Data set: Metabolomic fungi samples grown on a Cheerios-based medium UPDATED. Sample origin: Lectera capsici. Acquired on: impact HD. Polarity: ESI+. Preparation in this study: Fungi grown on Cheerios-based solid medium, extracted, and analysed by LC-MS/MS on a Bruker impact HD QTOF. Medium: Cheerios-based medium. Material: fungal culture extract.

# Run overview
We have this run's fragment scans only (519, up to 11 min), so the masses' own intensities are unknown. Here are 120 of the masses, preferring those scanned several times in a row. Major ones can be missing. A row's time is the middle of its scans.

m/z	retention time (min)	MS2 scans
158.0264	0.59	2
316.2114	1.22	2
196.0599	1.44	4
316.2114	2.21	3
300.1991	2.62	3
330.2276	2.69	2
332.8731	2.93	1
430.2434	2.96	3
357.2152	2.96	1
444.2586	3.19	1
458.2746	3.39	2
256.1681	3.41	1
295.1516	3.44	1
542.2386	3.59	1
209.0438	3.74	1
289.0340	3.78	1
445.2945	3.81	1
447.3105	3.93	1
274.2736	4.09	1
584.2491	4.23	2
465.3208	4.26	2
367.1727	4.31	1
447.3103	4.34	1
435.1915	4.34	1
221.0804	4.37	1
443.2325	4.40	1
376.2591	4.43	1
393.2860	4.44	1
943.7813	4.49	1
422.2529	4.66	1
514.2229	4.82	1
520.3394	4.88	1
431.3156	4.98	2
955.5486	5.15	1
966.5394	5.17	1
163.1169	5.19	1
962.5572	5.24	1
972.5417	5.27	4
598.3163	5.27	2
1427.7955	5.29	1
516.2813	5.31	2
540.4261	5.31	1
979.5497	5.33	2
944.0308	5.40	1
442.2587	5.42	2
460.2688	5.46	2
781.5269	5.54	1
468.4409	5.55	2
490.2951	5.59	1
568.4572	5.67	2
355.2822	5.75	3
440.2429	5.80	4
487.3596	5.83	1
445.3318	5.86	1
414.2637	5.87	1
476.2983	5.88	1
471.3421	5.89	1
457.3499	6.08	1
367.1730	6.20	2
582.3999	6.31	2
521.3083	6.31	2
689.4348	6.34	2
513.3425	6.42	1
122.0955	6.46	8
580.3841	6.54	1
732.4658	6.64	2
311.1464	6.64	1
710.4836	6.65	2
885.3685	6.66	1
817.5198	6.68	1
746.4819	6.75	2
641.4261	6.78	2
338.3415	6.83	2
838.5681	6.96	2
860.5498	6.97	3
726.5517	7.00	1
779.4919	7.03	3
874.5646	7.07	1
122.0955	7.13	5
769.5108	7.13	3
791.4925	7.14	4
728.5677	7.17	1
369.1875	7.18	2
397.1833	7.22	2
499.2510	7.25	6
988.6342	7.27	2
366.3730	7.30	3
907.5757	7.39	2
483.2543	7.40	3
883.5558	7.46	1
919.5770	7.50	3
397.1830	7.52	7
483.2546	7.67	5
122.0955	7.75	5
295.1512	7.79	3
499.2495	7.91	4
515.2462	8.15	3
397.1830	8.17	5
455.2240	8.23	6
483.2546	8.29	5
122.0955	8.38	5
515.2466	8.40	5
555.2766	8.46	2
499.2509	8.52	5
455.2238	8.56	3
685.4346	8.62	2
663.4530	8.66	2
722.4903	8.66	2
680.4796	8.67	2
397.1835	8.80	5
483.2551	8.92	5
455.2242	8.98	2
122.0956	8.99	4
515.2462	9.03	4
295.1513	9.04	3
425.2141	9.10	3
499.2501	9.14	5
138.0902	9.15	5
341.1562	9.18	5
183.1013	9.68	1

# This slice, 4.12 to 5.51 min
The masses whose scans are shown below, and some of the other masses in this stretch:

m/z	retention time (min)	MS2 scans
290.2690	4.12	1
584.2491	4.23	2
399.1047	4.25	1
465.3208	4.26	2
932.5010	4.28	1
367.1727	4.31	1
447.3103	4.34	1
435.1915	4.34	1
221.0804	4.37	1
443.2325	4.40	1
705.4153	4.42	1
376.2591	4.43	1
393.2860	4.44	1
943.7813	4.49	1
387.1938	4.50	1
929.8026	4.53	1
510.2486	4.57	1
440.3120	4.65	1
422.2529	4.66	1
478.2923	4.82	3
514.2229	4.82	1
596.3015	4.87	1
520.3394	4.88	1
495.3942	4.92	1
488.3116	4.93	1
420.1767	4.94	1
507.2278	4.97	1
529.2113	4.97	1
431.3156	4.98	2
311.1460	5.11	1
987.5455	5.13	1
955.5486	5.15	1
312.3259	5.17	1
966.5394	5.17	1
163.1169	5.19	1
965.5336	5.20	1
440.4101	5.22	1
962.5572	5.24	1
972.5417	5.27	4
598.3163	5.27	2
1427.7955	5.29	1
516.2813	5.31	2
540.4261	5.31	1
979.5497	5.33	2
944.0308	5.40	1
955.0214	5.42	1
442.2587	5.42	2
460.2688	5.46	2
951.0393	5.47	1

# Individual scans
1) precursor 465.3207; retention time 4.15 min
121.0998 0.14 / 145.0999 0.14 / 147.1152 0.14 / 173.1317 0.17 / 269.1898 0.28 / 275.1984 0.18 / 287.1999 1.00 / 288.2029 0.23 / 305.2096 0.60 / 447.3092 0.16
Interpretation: C27H45O6+; most likely C27H44O6 as [M+H]+. No structure assigned. Confidence 0.96. Class: Steroids and steroid derivatives.
Annotated peaks: 121.0998 C9H13+; 145.0999 C11H13+; 147.1152 C11H15+; 173.1317 C13H17+; 275.1984 C18H27O2+ (loss of C9H18O4); 287.1999 C19H27O2+ (loss of C8H18O4); 305.2096 C19H29O3+ (loss of C8H16O3); 447.3092 C27H43O5+ (loss of H2O)

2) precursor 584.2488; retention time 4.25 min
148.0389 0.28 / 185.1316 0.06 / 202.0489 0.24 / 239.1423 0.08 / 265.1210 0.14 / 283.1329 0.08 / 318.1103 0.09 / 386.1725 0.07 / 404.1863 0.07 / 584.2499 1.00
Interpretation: Putatively Pyripyropene A (C31H37NO10, [M+H]+): CC(=O)OCC1(C)C(OC(C)=O)CCC2(C)C1CC(OC(C)=O)C1(C)Oc3cc(-c4cccnc4)oc(=O)c3C(O)C21 No standard was run, so an isomer is possible.
Annotated peaks: 148.0389 C8H6NO2+; 185.1316 C14H17+; 202.0489 C11H8NO3+; 239.1423 C17H19O+; 265.1210 C18H17O2+; 283.1329 C18H19O3+; 318.1103 C20H16NO3+; 386.1725 C25H24NO3+ (loss of C6H14O7); 584.2499 C31H38NO10+ (precursor)

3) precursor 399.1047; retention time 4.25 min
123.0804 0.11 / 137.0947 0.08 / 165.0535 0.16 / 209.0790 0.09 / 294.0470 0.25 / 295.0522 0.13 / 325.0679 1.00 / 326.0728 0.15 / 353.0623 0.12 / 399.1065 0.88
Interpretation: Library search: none. No confident formula. Precursor loses C2H6O to 353.0623.

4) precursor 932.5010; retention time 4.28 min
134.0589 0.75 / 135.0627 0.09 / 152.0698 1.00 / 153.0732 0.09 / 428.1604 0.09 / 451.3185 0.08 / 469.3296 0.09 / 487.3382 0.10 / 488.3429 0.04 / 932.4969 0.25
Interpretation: [M+H]+ of C49H73NO16; a weak lead is monodeglucosyl avenacin A-1, CNc1ccccc1C(=O)OC1CC2(C)C(O)CC3(C)C4(C)CCC5C(C)(CO)C(OC6OCC(O)C(O)C6OC6OC(CO)C(O)C(O)C6O)CCC5(C)C4CC4OC43C2CC1(C)C=O or something close to it. Confidence 0.52. Class: Prenol lipids.
Possible structures for C49H73NO16 [M+H]+ (probability): monodeglucosyl avenacin A-1, CNc1ccccc1C(=O)OC1CC2(C)C(O)CC3(C)C4(C)CCC5C(C)(CO)C(OC6OCC(O)C(O)C6OC6OC(CO)C(O)C(O)C6O)CCC5(C)C4CC4OC43C2CC1(C)C=O: 0.13; CNc1ccccc1C(=O)OC1CC2(C)C(O)CC3(C)C4(C)CCC5C(C)(CO)C(OC6OCC(OC7OC(CO)C(O)C(O)C7O)C(O)C6O)CCC5(C)C4CC4OC43C2CC1(C)C=O: 0.06; CNc1ccccc1C(=O)OC1CC2(C)C(O)CC3(C)C4(C)CCC5C(C)(C)C(OC6OCC(O)C(O)C6OC6OC(CO)C(O)C(O)C6O)CCC5(C)C4CC4OC43C2(O)CC1(C)C=O (in silico): 0.05; other: 0.76
Annotated peaks: 134.0589 C8H8NO+; 152.0698 C8H10NO2+; 428.1604 C30H22NO2+; 451.3185 C30H43O3+; 469.3296 C30H45O4+; 487.3382 C30H47O5+; 932.4969 C49H74NO16+ (precursor)

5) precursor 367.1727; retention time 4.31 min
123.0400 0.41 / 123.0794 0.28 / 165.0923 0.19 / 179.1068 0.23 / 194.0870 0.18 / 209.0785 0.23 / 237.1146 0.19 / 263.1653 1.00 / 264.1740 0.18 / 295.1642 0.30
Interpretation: Tentative composition C17H28NaO7+. A better scan would help confirm this. Confidence 0.75.
Annotated peaks: 179.1068 C11H15O2+ (loss of C6H13NaO5)

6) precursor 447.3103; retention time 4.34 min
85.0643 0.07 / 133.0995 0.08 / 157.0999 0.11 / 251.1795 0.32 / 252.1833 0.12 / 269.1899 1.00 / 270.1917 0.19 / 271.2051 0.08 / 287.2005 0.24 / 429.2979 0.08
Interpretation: Comes out with scan 1, and together they fit one molecule, C27H44O6, as [M+H]+ there and [M+H-H2O]+ here. So this ion is probably C27H43O5+.
Annotated peaks: 85.0643 C5H9O+; 133.0995 C10H13+; 157.0999 C12H13+; 269.1899 C19H25O+ (loss of C8H18O4); 271.2051 C19H27O+ (loss of C8H16O4); 287.2005 C19H27O2+ (loss of C8H16O3); 429.2979 C27H41O4+ (loss of H2O)

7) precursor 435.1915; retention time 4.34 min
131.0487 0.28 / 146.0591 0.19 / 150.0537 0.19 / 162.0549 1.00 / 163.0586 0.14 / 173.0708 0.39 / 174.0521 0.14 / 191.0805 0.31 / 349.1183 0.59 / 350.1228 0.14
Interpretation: Ion formula C25H27N2O5+; adduct and structure open. Confidence 0.92. Class: Carboxylic acids and derivatives.
Annotated peaks: 131.0487 C9H7O+; 146.0591 C9H8NO+; 150.0537 C8H8NO2+; 162.0549 C9H8NO2+; 173.0708 C10H9N2O+; 191.0805 C10H11N2O2+

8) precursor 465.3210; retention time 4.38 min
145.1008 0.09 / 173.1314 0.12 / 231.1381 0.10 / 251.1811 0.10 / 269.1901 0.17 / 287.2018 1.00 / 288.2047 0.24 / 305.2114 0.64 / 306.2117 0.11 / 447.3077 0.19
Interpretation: C27H45O6+; most likely C27H44O6 as [M+H]+. No structure assigned.

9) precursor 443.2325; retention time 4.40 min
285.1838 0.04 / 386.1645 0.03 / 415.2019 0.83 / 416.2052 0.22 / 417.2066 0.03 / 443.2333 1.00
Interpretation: Tentative composition C28H31N2O3+. Confidence 0.85. Class: Benzopyrans.
Annotated peaks: 285.1838 C19H25O2+ (loss of C9H6N2O); 415.2019 C26H27N2O3+ (loss of C2H4); 443.2333 C28H31N2O3+ (precursor)

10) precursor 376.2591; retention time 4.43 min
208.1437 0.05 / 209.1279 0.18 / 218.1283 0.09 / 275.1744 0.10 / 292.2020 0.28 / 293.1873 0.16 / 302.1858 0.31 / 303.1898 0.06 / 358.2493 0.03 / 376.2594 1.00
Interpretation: [M+H]+ of C21H33N3O3, probably CC(C)(C)C(=O)Nc1cc(NC(=O)C(C)(C)C)cc(NC(=O)C(C)(C)C)c1. Confidence 0.71. Class: Benzene and substituted derivatives.
Possible structures for C21H33N3O3 [M+H]+ (probability): CC(C)(C)C(=O)Nc1cc(NC(=O)C(C)(C)C)cc(NC(=O)C(C)(C)C)c1: 0.71; other: 0.29
Annotated peaks: 208.1437 C11H18N3O+ (loss of C10H16O2); 209.1279 C11H17N2O2+ (loss of C10H17NO); 218.1283 C12H16N3O+ (loss of C9H18O2); 275.1744 C16H23N2O2+ (loss of C5H11NO); 302.1858 C17H24N3O2+ (loss of C4H10O); 358.2493 C21H32N3O2+ (loss of H2O); 376.2594 C21H34N3O3+ (precursor)

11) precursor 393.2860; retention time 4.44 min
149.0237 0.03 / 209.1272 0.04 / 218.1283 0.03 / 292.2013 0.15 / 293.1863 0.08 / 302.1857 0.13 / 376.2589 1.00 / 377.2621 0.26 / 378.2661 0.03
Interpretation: Comes out with scan 10, and the two masses fit one molecule, C21H33N3O3, as [M+H]+ there and [M+NH4]+ here. [M+NH4]+ of C21H33N3O3; best candidate, uncertain: CC(C)(C)C(=O)Nc1cc(NC(=O)C(C)(C)C)cc(NC(=O)C(C)(C)C)c1. Confidence 0.67. Class: Benzene and substituted derivatives.
Possible structures for C21H33N3O3 [M+NH4]+ (probability): CC(C)(C)C(=O)Nc1cc(NC(=O)C(C)(C)C)cc(NC(=O)C(C)(C)C)c1: 0.67; N-[3,5-bis(2-methylbutanoylamino)phenyl]-2-methylbutanamide, CCC(C)C(=O)Nc1cc(NC(=O)C(C)CC)cc(NC(=O)C(C)CC)c1: 0.05; other: 0.28
Annotated peaks: 209.1272 C11H17N2O2+ (loss of C10H20N2O); 292.2013 C16H26N3O2+ (loss of C5H11NO); 302.1857 C19H26O3+•; 376.2589 C21H34N3O3+ (loss of NH3)

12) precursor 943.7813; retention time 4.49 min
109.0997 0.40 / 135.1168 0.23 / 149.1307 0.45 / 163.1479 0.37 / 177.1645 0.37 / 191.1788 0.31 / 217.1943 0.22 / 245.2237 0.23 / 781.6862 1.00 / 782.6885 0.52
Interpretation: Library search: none. No confident formula. Fragments with one fitting formula: 163.1479 C12H19+, 135.1168 C10H15+.

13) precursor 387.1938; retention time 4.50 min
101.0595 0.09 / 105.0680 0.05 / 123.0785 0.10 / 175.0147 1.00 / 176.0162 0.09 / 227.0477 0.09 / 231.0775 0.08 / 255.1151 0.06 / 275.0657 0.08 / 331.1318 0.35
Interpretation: Tentative composition C19H32O6P+. Confidence 0.66.
Possible structures for C19H31O6P [M+H]+ (probability): CC(C)(C)c1ccc(OP2(=O)OCC(CO)(CO)CO2)c(C(C)(C)C)c1 (in silico): 0.18; other: 0.82
Annotated peaks: 101.0595 C5H9O2+; 175.0147 C6H8O4P+; 231.0775 C10H16O4P+ (loss of C9H16O2); 275.0657 C11H16O6P+ (loss of C8H16)

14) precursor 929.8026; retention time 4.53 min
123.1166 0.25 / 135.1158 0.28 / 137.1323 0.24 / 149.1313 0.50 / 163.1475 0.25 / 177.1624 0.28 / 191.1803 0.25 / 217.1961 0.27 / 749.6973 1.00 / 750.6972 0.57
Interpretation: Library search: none. No confident formula. Fragments with one fitting formula: 163.1475 C12H19+, 149.1313 C11H17+, 137.1323 C10H17+, 135.1158 C10H15+, 123.1166 C9H15+.

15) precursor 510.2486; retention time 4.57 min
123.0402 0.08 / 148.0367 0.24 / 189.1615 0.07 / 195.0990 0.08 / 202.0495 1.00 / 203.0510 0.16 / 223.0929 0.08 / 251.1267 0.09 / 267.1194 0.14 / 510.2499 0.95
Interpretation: [M+H]+ of C29H35NO7; best candidate, uncertain: Pyripyropene O, CC(=O)OCC1(C)C(OC(C)=O)CCC2(C)C3Cc4c(cc(-c5cccnc5)oc4=O)OC3(C)CCC12. Confidence 0.55. Class: Steroids and steroid derivatives.
Possible structures (probability): Pyripyropene O, CC(=O)OCC1(C)C(OC(C)=O)CCC2(C)C3Cc4c(cc(-c5cccnc5)oc4=O)OC3(C)CCC12 as [M+H]+: 0.55; CC1(C)C(OC(=O)C2CC2)CCC2(C)C1CC(O)C1(C)Oc3cc(-c4cccnc4)oc(=O)c3C(O)C21 as [M+H]+: 0.08; CC(C)C(=O)OCC1(C)C(O)CCC2(C)C1CC(O)C1(C)Oc3cc(-c4cccnc4)oc(=O)c3C(O)C21 as [M+H-H2O]+: 0.06; CC(=O)OC1CCC2(C)C(CC(OC(C)=O)C3(C)Oc4cc(-c5cccnc5)oc(=O)c4CC23)C1(C)C as [M+H]+ (in silico): 0.03; other: 0.28
Annotated peaks: 189.1615 C14H21+; 195.0990 C11H15O3+; 202.0495 C11H8NO3+; 251.1267 C14H19O4+; 267.1194 C14H19O5+; 510.2499 C29H36NO7+ (precursor)

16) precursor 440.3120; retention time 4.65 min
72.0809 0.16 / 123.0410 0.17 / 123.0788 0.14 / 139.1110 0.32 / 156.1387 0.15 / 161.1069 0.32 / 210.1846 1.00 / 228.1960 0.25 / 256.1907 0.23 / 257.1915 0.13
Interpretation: C23H42N3O5+; most likely C23H41N3O5 as [M+H]+. No structure assigned. Confidence 0.94.
Possible structures for C23H41N3O5 [M+H]+ (probability): Beauveriolide VI, CCCCC(C)C1CC(=O)NC(C(C)C)C(=O)NC(C)C(=O)NC(CC(C)C)C(=O)O1: 0.19; Beauveriolide V, CCCCC(C)C1CC(=O)NC(C(C)C)C(=O)NC(C)C(=O)NC(C(C)CC)C(=O)O1: 0.13; other: 0.68
Annotated peaks: 72.0809 C4H10N+; 139.1110 C9H15O+; 161.1069 C10H13N2+; 210.1846 C13H24NO+; 228.1960 C13H26NO2+; 256.1907 C14H26NO3+ (loss of C9H16N2O2)

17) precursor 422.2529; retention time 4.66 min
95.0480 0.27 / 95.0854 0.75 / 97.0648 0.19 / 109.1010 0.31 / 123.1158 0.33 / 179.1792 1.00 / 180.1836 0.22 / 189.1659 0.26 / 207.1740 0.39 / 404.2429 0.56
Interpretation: Tentative composition C23H36NO6+. Confidence 0.84.
Annotated peaks: 95.0480 C6H7O+; 95.0854 C7H11+; 97.0648 C6H9O+; 109.1010 C8H13+; 123.1158 C9H15+; 179.1792 C13H23+; 207.1740 C14H23O+; 404.2429 C23H34NO5+ (loss of H2O)

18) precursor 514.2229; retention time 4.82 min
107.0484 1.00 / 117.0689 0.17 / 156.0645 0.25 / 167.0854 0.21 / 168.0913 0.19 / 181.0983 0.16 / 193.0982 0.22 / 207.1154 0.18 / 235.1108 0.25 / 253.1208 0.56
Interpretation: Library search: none. No confident formula. Fragments with one fitting formula: 117.0689 C9H9+.

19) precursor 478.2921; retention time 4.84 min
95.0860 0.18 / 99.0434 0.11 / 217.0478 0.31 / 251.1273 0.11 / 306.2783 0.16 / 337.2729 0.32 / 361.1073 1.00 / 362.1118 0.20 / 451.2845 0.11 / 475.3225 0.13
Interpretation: [M+H]+ of LPE 18:2, C23H44NO7P (rule-based lipid annotation). The chain is known only by its carbons and double bonds.
Annotated peaks: 95.0860 C7H11+; 99.0434 C5H7O2+; 217.0478 C12H9O4+; 251.1273 C14H19O4+; 306.2783 C20H36NO+ (loss of C3H9O6P); 337.2729 C21H37O3+ (loss of C2H8NO4P)

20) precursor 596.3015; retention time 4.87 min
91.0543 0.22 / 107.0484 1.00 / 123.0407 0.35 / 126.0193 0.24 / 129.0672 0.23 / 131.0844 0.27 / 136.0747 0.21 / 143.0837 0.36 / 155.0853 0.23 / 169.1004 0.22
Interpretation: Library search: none. No confident formula. Fragments with one fitting formula: 169.1004 C13H13+, 155.0853 C12H11+, 131.0844 C10H11+, 91.0543 C7H7+. Possible markers: 91.0543 (benzyl or tropylium).

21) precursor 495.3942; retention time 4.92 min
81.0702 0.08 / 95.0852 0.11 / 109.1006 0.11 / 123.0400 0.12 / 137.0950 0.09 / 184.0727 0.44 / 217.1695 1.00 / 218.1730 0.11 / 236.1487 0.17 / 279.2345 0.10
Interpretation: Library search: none. No confident formula. Fragments with one fitting formula: 109.1006 C8H13+, 95.0852 C7H11+, 81.0702 C6H9+.

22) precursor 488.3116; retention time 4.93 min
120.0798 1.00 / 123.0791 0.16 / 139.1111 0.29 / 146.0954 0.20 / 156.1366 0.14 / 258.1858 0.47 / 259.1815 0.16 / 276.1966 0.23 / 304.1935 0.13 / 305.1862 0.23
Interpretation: [M+H]+ of C27H41N3O5; a weak lead is Beauveriolide III, CCCCC(C)C1CC(O)=NC(Cc2ccccc2)C(O)=NC(C)C(O)=NC(C(C)CC)C(=O)O1 or something close to it. Confidence 0.51.
Possible structures for C27H41N3O5 [M+H]+ (probability): Beauveriolide III, CCCCC(C)C1CC(O)=NC(Cc2ccccc2)C(O)=NC(C)C(O)=NC(C(C)CC)C(=O)O1: 0.23; Beauverolide I, CCCCC(C)C1CC(=O)NC(Cc2ccccc2)C(=O)NC(C)C(=O)NC(CC(C)C)C(=O)O1: 0.13; other: 0.64
Annotated peaks: 120.0798 C8H10N+; 139.1111 C9H15O+; 146.0954 C10H12N+; 156.1366 C9H18NO+; 258.1858 C17H24NO+; 305.1862 C17H25N2O3+ (loss of C10H17NO2)

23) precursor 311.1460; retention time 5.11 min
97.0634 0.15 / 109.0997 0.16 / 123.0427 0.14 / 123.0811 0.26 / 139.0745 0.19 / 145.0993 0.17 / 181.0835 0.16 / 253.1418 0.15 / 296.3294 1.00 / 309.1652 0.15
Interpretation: Tentative composition C14H24NaO6+. This spectrum alone may not be enough to confirm it.

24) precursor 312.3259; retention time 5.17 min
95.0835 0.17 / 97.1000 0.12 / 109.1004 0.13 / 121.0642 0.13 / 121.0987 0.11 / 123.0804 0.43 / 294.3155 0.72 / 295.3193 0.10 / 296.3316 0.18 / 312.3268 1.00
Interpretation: Ion formula C20H42NO+; adduct and structure open.

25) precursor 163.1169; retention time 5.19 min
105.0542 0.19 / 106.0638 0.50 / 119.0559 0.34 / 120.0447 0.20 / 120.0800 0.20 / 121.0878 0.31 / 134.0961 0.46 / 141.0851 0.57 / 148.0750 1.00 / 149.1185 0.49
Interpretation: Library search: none. No confident formula.

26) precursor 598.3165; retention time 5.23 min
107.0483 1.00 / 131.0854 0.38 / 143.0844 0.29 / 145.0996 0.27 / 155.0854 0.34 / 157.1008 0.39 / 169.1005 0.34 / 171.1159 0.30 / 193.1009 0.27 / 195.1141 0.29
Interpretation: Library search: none. No confident formula. Fragments with one fitting formula: 171.1159 C13H15+, 169.1005 C13H13+, 157.1008 C12H13+, 155.0854 C12H11+, 143.0844 C11H11+, 131.0854 C10H11+.

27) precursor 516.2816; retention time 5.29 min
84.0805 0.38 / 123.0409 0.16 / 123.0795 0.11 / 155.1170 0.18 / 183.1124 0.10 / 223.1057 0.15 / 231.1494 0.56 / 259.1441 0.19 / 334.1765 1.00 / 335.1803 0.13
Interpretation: C26H38N5O6+; most likely C26H37N5O6 as [M+H]+. No structure assigned. Confidence 0.87.
Annotated peaks: 84.0805 C5H10N+; 155.1170 C8H15N2O+; 183.1124 C9H15N2O2+; 223.1057 C11H15N2O3+; 231.1494 C14H19N2O+; 259.1441 C15H19N2O2+

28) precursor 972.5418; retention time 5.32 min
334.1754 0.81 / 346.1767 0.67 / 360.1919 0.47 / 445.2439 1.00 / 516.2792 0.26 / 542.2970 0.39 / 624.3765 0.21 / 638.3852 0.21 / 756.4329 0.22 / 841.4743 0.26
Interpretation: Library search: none. No confident formula.

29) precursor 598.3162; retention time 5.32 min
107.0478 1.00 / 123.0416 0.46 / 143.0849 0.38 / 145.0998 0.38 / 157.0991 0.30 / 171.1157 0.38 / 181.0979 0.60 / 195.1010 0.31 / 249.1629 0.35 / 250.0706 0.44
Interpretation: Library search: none. No confident formula. Fragments with one fitting formula: 171.1157 C13H15+, 145.0998 C11H13+, 143.0849 C11H11+.

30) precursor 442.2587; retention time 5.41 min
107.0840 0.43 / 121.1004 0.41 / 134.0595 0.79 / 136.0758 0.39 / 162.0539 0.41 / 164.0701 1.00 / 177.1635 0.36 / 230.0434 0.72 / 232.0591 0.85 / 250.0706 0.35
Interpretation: C26H36NO5+; most likely C26H35NO5 as [M+H]+. No structure assigned. Confidence 0.86.
Annotated peaks: 107.0840 C8H11+; 121.1004 C9H13+; 134.0595 C8H8NO+; 136.0758 C8H10NO+; 162.0539 C9H8NO2+; 164.0701 C9H10NO2+; 177.1635 C13H21+; 230.0434 C12H8NO4+; 232.0591 C12H10NO4+; 250.0706 C12H12NO5+ (loss of C14H24)

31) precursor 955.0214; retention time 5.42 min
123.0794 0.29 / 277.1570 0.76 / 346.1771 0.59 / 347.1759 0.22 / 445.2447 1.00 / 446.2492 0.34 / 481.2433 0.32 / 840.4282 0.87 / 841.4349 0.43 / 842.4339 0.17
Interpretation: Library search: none. No confident formula.

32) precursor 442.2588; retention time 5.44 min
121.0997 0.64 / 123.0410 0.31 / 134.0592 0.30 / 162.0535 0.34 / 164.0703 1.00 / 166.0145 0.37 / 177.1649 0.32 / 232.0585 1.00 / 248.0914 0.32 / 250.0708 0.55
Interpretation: C26H36NO5+; most likely C26H35NO5 as [M+H]+. No structure assigned. Confidence 0.85. Class: Prenol lipids.
Annotated peaks: 121.0997 C9H13+; 134.0592 C8H8NO+; 162.0535 C9H8NO2+; 164.0703 C9H10NO2+; 232.0585 C12H10NO4+; 248.0914 C13H14NO4+ (loss of C13H22O); 250.0708 C12H12NO5+ (loss of C14H24)

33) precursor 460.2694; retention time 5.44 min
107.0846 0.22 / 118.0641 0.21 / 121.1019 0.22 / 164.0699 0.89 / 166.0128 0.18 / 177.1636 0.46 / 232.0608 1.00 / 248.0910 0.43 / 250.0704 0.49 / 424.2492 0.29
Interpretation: C26H38NO6+; most likely C26H37NO6 as [M+H]+. No structure assigned. Confidence 0.86.
Annotated peaks: 107.0846 C8H11+; 118.0641 C8H8N+; 164.0699 C9H10NO2+; 166.0128 C7H4NO4+; 177.1636 C13H21+; 232.0608 C12H10NO4+; 248.0910 C13H14NO4+; 250.0704 C12H12NO5+

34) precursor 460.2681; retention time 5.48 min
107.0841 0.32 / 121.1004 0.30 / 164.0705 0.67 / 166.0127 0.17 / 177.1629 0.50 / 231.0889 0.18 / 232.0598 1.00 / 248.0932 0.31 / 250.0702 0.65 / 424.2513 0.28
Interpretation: C26H38NO6+; most likely C26H37NO6 as [M+H]+. No structure assigned. Confidence 0.86.
Annotated peaks: 107.0841 C8H11+; 121.1004 C9H13+; 164.0705 C9H10NO2+; 166.0127 C7H4NO4+; 177.1629 C13H21+; 231.0889 C13H13NO3+•; 232.0598 C12H10NO4+; 250.0702 C12H12NO5+

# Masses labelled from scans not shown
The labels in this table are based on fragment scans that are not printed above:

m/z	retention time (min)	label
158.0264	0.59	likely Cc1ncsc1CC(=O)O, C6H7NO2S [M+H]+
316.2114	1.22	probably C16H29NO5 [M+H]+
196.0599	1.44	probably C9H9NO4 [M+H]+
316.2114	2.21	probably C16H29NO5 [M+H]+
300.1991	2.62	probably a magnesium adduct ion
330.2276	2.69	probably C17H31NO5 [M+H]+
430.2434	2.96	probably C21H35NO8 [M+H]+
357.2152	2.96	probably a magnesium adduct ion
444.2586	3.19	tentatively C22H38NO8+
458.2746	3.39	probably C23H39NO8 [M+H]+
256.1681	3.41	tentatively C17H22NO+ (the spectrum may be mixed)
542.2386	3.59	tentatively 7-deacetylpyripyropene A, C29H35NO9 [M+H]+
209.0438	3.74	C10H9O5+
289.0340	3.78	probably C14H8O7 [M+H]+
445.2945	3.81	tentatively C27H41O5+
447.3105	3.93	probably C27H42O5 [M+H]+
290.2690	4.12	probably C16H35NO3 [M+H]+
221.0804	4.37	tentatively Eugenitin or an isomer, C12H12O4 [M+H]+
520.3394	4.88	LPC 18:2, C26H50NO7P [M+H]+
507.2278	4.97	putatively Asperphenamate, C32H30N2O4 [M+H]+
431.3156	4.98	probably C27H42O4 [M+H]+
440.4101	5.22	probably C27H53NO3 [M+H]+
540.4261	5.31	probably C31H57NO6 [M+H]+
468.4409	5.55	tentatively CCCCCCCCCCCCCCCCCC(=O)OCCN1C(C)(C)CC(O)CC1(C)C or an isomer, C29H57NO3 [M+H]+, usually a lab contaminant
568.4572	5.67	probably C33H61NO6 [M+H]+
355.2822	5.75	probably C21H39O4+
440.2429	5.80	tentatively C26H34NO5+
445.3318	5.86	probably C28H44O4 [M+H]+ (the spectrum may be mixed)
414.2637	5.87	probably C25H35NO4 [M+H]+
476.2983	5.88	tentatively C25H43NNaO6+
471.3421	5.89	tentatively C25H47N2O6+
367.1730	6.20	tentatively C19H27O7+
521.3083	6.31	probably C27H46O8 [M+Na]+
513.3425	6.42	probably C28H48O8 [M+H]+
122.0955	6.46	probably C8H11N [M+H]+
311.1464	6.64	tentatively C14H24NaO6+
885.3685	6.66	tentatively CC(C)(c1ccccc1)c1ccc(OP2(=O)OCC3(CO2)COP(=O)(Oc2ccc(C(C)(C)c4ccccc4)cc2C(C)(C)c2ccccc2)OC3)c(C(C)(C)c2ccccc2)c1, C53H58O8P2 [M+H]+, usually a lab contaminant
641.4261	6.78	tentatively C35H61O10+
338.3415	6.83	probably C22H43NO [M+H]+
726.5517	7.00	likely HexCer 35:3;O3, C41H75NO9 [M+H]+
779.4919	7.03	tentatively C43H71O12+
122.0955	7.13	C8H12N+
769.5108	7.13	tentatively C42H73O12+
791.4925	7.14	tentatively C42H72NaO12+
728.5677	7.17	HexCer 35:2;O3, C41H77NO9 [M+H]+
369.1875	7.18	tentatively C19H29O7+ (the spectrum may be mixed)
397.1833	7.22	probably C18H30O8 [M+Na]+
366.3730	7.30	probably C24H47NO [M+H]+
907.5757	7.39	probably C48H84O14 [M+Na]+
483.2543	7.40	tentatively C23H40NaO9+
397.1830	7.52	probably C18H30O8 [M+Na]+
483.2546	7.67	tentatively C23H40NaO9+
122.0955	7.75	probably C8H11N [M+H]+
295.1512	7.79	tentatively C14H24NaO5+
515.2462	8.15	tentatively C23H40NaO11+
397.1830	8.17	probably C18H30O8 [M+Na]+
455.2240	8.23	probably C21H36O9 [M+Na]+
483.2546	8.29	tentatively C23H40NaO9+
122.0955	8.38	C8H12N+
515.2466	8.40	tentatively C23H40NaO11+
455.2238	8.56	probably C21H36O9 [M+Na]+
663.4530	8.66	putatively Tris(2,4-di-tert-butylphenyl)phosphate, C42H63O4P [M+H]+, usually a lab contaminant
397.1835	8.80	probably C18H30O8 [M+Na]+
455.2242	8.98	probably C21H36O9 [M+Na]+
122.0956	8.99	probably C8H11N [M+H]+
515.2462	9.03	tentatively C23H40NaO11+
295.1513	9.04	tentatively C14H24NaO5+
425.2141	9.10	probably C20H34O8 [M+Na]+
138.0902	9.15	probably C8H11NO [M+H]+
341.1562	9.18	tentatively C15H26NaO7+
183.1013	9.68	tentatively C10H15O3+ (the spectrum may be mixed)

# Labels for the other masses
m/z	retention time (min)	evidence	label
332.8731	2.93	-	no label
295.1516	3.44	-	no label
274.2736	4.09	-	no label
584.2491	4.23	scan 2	putatively Pyripyropene A, C31H37NO10 [M+H]+
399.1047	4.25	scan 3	no label
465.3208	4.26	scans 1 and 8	probably C27H44O6 [M+H]+
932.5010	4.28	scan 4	tentatively monodeglucosyl avenacin A-1 or an isomer, C49H73NO16 [M+H]+
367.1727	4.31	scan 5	tentatively C17H28NaO7+
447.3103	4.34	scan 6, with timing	probably [M+H-H2O]+ of the molecule that gives 465.3208 (C27H44O6)
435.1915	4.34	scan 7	C25H27N2O5+
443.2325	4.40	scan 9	tentatively C28H31N2O3+
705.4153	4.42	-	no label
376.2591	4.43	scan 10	likely CC(C)(C)C(=O)Nc1cc(NC(=O)C(C)(C)C)cc(NC(=O)C(C)(C)C)c1, C21H33N3O3 [M+H]+, usually a lab contaminant
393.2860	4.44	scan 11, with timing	probably [M+NH4]+ of the molecule that gives 376.2591 (C21H33N3O3), usually a lab contaminant
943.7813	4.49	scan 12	no label
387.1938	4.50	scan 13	tentatively C19H32O6P+
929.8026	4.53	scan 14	no label
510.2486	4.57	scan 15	tentatively Pyripyropene O, C29H35NO7 [M+H]+
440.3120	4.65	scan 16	probably C23H41N3O5 [M+H]+
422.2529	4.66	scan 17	tentatively C23H36NO6+
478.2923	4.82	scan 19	LPE 18:2, C23H44NO7P [M+H]+
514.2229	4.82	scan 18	no label
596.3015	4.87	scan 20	no label
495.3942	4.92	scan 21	no label
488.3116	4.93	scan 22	tentatively Beauveriolide III or an isomer, C27H41N3O5 [M+H]+
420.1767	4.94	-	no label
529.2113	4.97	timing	probably [M+Na]+ of the molecule that gives 507.2278 (putatively Asperphenamate)
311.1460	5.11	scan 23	tentatively C14H24NaO6+
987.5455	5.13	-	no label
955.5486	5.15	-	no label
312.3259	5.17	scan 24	probably C20H42NO+
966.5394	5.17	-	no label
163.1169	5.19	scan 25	no label
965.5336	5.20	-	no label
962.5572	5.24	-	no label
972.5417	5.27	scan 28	no label
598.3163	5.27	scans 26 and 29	no label
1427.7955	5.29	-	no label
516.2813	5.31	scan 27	probably C26H37N5O6 [M+H]+
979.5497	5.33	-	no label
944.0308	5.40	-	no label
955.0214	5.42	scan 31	no label
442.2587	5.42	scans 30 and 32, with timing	probably [M+H-H2O]+ of the molecule that gives 460.2688 (C26H37NO6)
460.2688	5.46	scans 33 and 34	probably C26H37NO6 [M+H]+
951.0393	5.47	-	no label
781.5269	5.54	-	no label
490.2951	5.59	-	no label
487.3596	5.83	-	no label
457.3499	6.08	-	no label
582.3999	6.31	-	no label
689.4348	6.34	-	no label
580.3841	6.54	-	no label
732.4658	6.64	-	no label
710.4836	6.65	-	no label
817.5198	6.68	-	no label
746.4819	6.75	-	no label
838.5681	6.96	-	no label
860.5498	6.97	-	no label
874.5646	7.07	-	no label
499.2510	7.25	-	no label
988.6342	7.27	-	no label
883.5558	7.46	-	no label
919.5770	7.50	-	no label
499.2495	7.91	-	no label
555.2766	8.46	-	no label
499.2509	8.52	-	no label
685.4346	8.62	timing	probably [M+Na]+ of the molecule that gives 663.4530 (putatively Tris(2,4-di-tert-butylphenyl)phosphate), usually a lab contaminant
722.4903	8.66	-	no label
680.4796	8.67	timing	probably [M+NH4]+ of the molecule that gives 663.4530 (putatively Tris(2,4-di-tert-butylphenyl)phosphate), usually a lab contaminant
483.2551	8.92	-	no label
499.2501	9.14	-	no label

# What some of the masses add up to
- At 4.26 min, 2 masses probably come from one molecule, C27H44O6: 465.3208 [M+H]+ and 447.3103 [M+H-H2O]+.
- At 4.43 min, 2 masses probably come from one molecule, likely CC(C)(C)C(=O)Nc1cc(NC(=O)C(C)(C)C)cc(NC(=O)C(C)(C)C)c1 (C21H33N3O3), usually a lab contaminant: 376.2591 [M+H]+ and 393.2860 [M+NH4]+.
- At 4.97 min, 2 masses probably come from one molecule, putatively Asperphenamate (C32H30N2O4): 507.2278 [M+H]+ and 529.2113 [M+Na]+.
- At 5.46 min, 2 masses probably come from one molecule, C26H37NO6: 460.2688 [M+H]+ and 442.2587 [M+H-H2O]+.
- At 8.66 min, 3 masses probably come from one molecule, putatively Tris(2,4-di-tert-butylphenyl)phosphate (C42H63O4P), usually a lab contaminant: 663.4530 [M+H]+, 685.4346 [M+Na]+ and 680.4796 [M+NH4]+.